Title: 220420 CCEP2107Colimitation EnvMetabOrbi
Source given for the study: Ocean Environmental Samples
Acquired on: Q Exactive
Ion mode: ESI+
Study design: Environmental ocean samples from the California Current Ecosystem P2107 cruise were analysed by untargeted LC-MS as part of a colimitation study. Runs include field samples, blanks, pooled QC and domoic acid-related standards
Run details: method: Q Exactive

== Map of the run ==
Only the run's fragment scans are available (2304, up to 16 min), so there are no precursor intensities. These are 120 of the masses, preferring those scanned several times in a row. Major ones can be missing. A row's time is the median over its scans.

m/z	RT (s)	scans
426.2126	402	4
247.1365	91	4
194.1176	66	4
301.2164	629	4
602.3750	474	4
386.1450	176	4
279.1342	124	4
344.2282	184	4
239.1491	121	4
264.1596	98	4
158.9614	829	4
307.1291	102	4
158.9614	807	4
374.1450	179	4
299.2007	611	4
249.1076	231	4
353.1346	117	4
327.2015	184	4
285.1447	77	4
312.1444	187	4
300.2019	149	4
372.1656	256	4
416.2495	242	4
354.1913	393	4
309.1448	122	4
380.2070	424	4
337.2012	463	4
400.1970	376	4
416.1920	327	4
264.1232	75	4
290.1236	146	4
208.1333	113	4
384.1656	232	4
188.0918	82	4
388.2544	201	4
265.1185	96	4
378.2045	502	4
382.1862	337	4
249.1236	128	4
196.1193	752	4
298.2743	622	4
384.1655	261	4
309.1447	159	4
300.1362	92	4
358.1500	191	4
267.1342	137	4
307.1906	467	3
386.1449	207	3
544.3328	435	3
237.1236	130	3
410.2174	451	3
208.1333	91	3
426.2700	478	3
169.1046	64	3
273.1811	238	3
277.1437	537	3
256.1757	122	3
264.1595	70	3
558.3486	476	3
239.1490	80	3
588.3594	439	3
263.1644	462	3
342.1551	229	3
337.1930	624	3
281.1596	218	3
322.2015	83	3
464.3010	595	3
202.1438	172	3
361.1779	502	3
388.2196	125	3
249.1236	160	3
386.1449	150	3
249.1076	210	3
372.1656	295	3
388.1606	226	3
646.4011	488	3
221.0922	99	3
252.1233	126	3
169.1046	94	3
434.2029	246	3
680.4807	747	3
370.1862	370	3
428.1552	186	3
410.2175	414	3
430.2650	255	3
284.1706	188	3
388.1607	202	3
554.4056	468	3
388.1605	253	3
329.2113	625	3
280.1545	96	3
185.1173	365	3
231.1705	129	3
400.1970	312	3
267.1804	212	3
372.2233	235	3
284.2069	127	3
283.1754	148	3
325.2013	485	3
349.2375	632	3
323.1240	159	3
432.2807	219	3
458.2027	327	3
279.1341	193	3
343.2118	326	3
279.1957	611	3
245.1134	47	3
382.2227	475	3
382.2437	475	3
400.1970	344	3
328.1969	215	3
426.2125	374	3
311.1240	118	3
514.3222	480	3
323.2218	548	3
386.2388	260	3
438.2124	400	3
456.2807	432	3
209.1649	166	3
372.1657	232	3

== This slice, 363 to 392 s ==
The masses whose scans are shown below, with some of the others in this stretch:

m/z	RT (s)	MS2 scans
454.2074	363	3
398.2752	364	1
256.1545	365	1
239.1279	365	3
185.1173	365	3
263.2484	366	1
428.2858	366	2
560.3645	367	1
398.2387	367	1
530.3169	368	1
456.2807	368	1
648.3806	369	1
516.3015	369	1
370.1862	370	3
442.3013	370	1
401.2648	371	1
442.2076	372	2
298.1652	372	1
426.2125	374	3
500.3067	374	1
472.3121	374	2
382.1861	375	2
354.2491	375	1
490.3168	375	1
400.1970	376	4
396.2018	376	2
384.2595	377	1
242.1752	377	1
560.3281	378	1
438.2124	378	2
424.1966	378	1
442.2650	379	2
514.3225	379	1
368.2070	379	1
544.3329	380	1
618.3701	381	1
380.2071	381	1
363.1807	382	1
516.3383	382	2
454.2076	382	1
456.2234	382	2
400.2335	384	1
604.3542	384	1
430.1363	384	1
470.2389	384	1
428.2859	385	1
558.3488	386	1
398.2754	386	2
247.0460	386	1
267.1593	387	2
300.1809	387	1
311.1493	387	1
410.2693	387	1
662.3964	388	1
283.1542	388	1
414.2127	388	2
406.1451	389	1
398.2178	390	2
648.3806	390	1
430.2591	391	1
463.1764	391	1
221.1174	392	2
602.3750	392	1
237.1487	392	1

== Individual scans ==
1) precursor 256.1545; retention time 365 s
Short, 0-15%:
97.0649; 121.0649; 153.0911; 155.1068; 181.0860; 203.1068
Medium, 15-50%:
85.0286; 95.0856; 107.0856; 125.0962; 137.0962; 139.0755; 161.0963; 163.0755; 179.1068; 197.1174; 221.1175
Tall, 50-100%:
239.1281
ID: Assigned ions: 239.1281 C13H19O4+, 221.1175 C13H17O3+. The ion is C13H22NO4+. Estimated probability 1.00.

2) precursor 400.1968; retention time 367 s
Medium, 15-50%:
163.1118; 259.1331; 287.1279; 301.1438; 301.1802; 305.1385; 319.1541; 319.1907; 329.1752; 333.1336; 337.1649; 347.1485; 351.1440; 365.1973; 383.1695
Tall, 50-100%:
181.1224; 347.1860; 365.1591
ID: Ion C19H30NO8+, likely [M+NH4]+ of C19H26O8; structure open. Estimated probability 0.97.

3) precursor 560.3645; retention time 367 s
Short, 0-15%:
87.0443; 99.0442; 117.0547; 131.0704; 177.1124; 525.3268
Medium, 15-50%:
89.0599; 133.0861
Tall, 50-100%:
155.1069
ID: Ion C25H54NO12+, likely [M+NH4]+ of C25H50O12; structure open. Estimated probability 0.94.

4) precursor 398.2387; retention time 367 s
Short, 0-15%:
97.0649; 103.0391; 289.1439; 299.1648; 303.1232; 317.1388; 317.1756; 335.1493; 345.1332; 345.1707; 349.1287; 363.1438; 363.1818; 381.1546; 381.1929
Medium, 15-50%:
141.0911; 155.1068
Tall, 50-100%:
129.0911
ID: Assigned product ions: 155.1068 C9H15O2+, 129.0911 C7H13O2+. Ion C17H36NO9+, likely [M+NH4]+ of C17H32O9; structure open. Estimated probability 0.94.

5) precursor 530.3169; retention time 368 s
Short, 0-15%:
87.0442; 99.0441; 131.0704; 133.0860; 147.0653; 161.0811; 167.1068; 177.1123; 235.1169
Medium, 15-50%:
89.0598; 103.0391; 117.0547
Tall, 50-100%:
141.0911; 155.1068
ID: Ion C23H48NO12+, likely [M+NH4]+ of C23H44O12; structure open. Estimated probability 0.97.

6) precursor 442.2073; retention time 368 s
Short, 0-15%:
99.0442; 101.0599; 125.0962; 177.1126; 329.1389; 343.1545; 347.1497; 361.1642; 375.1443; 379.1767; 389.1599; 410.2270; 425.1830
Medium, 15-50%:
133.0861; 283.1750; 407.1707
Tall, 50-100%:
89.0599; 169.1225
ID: Ion C21H32NO9+, likely [M+NH4]+ of C21H28O9; structure open. Estimated probability 0.97.

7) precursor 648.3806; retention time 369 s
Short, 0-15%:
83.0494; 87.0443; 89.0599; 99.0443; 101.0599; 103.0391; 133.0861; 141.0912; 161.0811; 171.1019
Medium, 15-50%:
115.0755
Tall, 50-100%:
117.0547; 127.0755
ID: Ion C28H58NO15+, likely [M+NH4]+ of C28H54O15; structure open. Estimated probability 0.99.

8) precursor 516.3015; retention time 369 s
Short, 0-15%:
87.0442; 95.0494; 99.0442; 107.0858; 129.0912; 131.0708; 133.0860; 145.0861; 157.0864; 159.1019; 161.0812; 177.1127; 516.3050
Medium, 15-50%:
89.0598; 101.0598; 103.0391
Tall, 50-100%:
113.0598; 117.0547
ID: Fragments: 117.0547 C5H9O3+, 113.0598 C6H9O2+, 103.0391 C4H7O3+, 101.0598 C5H9O2+. Ion C22H46NO12+, likely [M+NH4]+ of C22H42O12; structure open. Estimated probability 0.97. Class: Carboxylic acids and derivatives.

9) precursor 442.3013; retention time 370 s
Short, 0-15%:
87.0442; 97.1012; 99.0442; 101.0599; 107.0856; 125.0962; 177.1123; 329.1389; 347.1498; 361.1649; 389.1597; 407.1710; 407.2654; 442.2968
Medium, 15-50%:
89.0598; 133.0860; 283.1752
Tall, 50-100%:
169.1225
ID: Ion C20H44NO9+, likely [M+NH4]+ of C20H40O9; structure open. Estimated probability 0.98.

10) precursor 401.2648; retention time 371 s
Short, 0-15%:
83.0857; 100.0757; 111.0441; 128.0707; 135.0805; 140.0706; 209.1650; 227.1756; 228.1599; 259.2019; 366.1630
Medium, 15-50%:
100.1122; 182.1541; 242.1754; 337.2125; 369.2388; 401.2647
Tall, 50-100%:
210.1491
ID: Peaks explained: 369.2388 C19H33N2O5+, 210.1491 C12H20NO2+, 182.1541 C11H20NO+, 100.1122 C6H14N+. Ion C20H37N2O6+, likely [M+H]+ of C20H36N2O6; structure open. Estimated probability 1.00.
Chance of each structure for C20H36N2O6 [M+H]+:
  0.24 COC(=O)CCCCC(=O)NCCCCCCNC(=O)CCCCC(=O)OC
  0.03 O=C(O)CCCCCC(=O)NCCCCCCNC(=O)CCCCCC(=O)O
  0.73 not listed

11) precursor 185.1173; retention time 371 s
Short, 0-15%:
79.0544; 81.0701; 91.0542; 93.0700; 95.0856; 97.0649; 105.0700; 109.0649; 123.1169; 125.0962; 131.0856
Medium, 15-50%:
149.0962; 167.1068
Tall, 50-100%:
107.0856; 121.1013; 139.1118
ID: The ion is C10H17O3+. Estimated probability 1.00.

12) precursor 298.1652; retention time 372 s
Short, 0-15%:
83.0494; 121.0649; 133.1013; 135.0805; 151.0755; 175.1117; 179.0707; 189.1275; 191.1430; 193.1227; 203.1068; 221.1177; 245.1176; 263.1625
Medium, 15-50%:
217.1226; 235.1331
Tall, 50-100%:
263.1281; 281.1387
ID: Ion C15H24NO5+, likely [M+NH4]+ of C15H20O5; structure open. Estimated probability 1.00.

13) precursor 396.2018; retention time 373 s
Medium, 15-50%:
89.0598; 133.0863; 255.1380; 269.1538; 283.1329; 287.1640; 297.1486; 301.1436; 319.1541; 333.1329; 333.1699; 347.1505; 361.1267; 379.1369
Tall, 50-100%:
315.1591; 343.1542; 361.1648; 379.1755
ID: Peaks explained: 379.1755 C20H27O7+, 361.1648 C20H25O6+, 343.1542 C20H23O5+. Ion C20H30NO7+, likely [M+NH4]+ of C20H26O7; structure open. Estimated probability 0.98.

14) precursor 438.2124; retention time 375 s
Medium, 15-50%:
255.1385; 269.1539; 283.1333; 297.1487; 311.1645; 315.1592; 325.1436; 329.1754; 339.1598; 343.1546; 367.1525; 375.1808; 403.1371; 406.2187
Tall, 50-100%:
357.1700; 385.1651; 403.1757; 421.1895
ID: Assigned ions: 403.1757 C22H27O7+, 385.1651 C22H25O6+, 375.1808 C21H27O6+, 357.1700 C21H25O5+. Ion C22H32NO8+, likely [M+NH4]+ of C22H28O8; structure open. Estimated probability 0.95.

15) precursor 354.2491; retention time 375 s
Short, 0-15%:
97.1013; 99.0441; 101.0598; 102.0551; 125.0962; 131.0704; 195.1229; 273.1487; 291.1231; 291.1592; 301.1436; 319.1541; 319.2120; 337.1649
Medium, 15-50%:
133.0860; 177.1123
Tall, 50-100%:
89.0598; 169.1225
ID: Ion C16H36NO7+, likely [M+NH4]+ of C16H32O7; structure open. Estimated probability 0.99.

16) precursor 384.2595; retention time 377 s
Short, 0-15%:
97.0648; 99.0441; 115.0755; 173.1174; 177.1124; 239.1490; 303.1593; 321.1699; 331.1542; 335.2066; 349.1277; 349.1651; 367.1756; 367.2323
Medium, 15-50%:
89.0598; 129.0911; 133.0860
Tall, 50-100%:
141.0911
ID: Ion C17H38NO8+, likely [M+NH4]+ of C17H34O8; structure open. Estimated probability 0.94.

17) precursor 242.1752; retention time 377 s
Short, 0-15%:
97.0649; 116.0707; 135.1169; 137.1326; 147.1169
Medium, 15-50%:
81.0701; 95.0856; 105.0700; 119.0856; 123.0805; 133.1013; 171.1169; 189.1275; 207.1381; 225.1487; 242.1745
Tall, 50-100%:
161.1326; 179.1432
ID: Fragment formulas: 225.1487 C13H21O3+, 179.1432 C12H19O+, 161.1326 C12H17+. The ion is C13H24NO3+. Estimated probability 0.99.

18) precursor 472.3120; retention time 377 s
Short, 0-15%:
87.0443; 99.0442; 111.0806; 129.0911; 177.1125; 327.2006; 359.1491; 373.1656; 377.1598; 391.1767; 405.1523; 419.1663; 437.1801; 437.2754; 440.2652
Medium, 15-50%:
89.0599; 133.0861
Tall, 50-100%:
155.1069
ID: Ion C21H46NO10+, likely [M+NH4]+ of C21H42O10; structure open. Estimated probability 0.94.

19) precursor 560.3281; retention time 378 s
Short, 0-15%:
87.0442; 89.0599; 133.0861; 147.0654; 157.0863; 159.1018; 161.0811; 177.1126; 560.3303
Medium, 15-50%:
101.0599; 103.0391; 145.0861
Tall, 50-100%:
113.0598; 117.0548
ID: Ion C24H50NO13+, likely [M+NH4]+ of C24H46O13; structure open. Estimated probability 0.99. Class: Carboxylic acids and derivatives.
Chance of each structure for C24H46O13 [M+NH4]+:
  0.37 CCOC(=O)CCOCCOCCOCCOCCOCCOCCOCCOCCOCC(=O)OC
  0.13 COC(=O)CCOCCOCCOCCOCCOCCOCCOCCOCCOCCC(=O)OC
  0.08 CCOC(=O)CCOCCOCCOCCOCCOCCOCCOCCOCCOCCC(=O)O
  0.42 not listed

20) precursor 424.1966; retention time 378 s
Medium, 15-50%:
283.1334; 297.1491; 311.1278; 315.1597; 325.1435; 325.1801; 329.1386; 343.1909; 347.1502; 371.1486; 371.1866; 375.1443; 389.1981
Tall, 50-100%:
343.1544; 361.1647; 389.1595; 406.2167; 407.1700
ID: Ion C21H30NO8+, likely [M+NH4]+ of C21H26O8; structure open. Estimated probability 0.94.

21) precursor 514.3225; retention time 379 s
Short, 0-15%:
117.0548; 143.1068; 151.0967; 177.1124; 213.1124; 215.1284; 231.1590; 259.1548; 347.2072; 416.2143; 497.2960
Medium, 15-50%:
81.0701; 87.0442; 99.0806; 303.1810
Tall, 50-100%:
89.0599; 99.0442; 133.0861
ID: Ion C23H48NO11+, likely [M+NH4]+ of C23H44O11; structure open. Estimated probability 0.96.

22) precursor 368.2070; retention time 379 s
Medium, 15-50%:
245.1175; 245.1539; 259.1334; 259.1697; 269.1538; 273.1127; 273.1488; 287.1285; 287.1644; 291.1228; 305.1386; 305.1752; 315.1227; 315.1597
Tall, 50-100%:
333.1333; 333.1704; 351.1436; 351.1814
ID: Ion C19H30NO6+, likely [M+NH4]+ of C19H26O6; structure open. Estimated probability 0.98.

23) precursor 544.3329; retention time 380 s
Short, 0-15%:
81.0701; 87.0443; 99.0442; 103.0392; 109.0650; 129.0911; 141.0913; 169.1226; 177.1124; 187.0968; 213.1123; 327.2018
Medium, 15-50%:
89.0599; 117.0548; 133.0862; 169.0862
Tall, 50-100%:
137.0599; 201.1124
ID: Assigned product ions: 201.1124 C10H17O4+, 169.0862 C9H13O3+, 137.0599 C8H9O2+, 133.0862 C6H13O3+, 117.0548 C5H9O3+, 89.0599 C4H9O2+. Ion C24H50NO12+, likely [M+NH4]+ of C24H46O12; structure open. Estimated probability 0.98.

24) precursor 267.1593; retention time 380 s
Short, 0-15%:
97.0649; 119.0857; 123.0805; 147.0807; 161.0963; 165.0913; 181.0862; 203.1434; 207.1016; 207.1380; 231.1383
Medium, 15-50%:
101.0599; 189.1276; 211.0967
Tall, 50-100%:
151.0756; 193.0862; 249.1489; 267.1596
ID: The ion is C15H23O4+. Estimated probability 1.00.

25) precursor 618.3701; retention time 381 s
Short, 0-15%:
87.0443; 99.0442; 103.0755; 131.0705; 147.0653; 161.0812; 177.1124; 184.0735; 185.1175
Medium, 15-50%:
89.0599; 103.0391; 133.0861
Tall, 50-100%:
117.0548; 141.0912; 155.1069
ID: Ion C27H56NO14+, likely [M+NH4]+ of C27H52O14; structure open. Estimated probability 0.99. Class: Carboxylic acids and derivatives.

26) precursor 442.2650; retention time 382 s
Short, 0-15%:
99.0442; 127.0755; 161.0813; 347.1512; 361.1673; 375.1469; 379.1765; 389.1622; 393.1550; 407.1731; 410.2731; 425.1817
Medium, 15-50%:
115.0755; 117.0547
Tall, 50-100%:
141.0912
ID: Ion C19H40NO10+, likely [M+NH4]+ of C19H36O10; structure open. Estimated probability 0.95.

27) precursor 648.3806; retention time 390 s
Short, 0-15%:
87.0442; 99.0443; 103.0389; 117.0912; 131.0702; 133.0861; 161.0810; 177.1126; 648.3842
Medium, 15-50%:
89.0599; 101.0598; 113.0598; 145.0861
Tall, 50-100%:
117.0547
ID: Ion C28H58NO15+, likely [M+NH4]+ of C28H54O15; structure open. Estimated probability 0.97.
Chance of each structure for C28H54O15 [M+NH4]+:
  0.11 CCOC(=O)CCOCCOCCOCCOCCOCCOCCOCCOCCOCCOCCOCC(=O)OC
  0.07 COC(=O)CCOCCOCCOCCOCCOCCOCCOCCOCCOCCOCCOCCC(=O)OC
  0.06 COC(=O)COCCOCCOCCOCCOCCOCCOCCOCCOCCOCCOCCOCC1CO1 (in silico)
  0.04 CCOC(=O)CCOCCOCCOCCOCCOCCOCCOCCOCCOCCOCCOCCC(=O)O
  0.72 not listed

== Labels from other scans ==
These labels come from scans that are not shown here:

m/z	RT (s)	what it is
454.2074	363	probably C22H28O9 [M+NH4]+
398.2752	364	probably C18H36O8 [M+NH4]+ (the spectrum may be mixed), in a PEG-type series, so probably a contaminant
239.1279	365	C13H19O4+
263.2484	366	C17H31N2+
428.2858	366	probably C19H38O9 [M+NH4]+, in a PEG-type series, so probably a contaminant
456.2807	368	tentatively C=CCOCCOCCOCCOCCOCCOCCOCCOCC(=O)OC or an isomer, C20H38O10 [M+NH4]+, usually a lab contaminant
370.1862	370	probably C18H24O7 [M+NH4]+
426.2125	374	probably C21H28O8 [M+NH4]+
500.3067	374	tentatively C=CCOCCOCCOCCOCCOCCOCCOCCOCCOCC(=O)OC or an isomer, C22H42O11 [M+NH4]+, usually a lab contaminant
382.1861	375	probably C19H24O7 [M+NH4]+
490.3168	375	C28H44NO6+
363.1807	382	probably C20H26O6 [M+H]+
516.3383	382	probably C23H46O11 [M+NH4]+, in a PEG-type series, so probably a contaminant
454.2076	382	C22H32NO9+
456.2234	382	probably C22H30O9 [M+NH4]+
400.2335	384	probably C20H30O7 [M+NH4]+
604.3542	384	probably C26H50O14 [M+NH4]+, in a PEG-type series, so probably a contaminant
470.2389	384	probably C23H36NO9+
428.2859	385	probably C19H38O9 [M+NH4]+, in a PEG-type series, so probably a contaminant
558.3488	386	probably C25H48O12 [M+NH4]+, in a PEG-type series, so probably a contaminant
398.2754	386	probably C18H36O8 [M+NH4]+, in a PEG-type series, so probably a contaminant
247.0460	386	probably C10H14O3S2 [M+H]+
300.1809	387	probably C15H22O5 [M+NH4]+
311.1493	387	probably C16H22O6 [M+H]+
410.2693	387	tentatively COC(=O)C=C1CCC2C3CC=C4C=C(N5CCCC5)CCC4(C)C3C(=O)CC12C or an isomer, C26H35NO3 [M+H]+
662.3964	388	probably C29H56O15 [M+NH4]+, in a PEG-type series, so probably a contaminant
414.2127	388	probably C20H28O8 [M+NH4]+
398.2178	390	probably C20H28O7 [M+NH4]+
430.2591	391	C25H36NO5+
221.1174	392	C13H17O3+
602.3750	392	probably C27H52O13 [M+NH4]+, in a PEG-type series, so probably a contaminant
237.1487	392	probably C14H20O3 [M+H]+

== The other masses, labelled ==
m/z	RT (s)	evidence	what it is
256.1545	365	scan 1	C13H22NO4+
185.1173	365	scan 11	C10H17O3+
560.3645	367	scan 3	probably C25H50O12 [M+NH4]+, in a PEG-type series, so probably a contaminant
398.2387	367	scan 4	probably C17H32O9 [M+NH4]+, in a PEG-type series, so probably a contaminant
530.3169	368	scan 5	probably C23H44O12 [M+NH4]+, in a PEG-type series, so probably a contaminant
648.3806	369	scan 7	probably C28H54O15 [M+NH4]+, in a PEG-type series, so probably a contaminant
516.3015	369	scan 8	probably C22H42O12 [M+NH4]+, in a PEG-type series, so probably a contaminant
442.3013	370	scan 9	probably C20H40O9 [M+NH4]+, in a PEG-type series, so probably a contaminant
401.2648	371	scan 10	probably C20H36N2O6 [M+H]+
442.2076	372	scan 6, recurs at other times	probably C21H28O9 [M+NH4]+ (perhaps background, or a peak's tail)
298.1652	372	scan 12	probably C15H20O5 [M+NH4]+
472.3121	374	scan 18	probably C21H42O10 [M+NH4]+, in a PEG-type series, so probably a contaminant
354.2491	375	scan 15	probably C16H32O7 [M+NH4]+, in a PEG-type series, so probably a contaminant
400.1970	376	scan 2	probably C19H26O8 [M+NH4]+
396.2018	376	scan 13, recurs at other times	probably C20H26O7 [M+NH4]+ (perhaps background, or a peak's tail)
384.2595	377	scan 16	probably C17H34O8 [M+NH4]+, in a PEG-type series, so probably a contaminant
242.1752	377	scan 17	C13H24NO3+
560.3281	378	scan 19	probably C24H46O13 [M+NH4]+, in a PEG-type series, so probably a contaminant
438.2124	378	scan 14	probably C22H28O8 [M+NH4]+
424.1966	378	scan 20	probably C21H26O8 [M+NH4]+
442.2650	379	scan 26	probably C19H36O10 [M+NH4]+, in a PEG-type series, so probably a contaminant
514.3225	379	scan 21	probably C23H44O11 [M+NH4]+, in a PEG-type series, so probably a contaminant
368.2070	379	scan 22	probably C19H26O6 [M+NH4]+
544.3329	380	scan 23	probably C24H46O12 [M+NH4]+, in a PEG-type series, so probably a contaminant
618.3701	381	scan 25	probably C27H52O14 [M+NH4]+, in a PEG-type series, so probably a contaminant
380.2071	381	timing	probably [M+NH4]+ of the molecule that gives 363.1807 (C20H26O6)
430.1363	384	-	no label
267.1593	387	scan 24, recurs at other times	C15H23O4+ (perhaps background, or a peak's tail)
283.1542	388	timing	probably [M+H]+ of the molecule that gives 300.1809 (C15H22O5)
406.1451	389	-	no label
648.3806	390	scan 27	probably C28H54O15 [M+NH4]+, in a PEG-type series, so probably a contaminant
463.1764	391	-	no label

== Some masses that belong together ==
- At 382 s, 2 masses probably come from one molecule, C20H26O6: 363.1807 [M+H]+ and 380.2071 [M+NH4]+.
- At 387 s, 2 masses probably come from one molecule, C15H22O5: 300.1809 [M+NH4]+ and 283.1542 [M+H]+.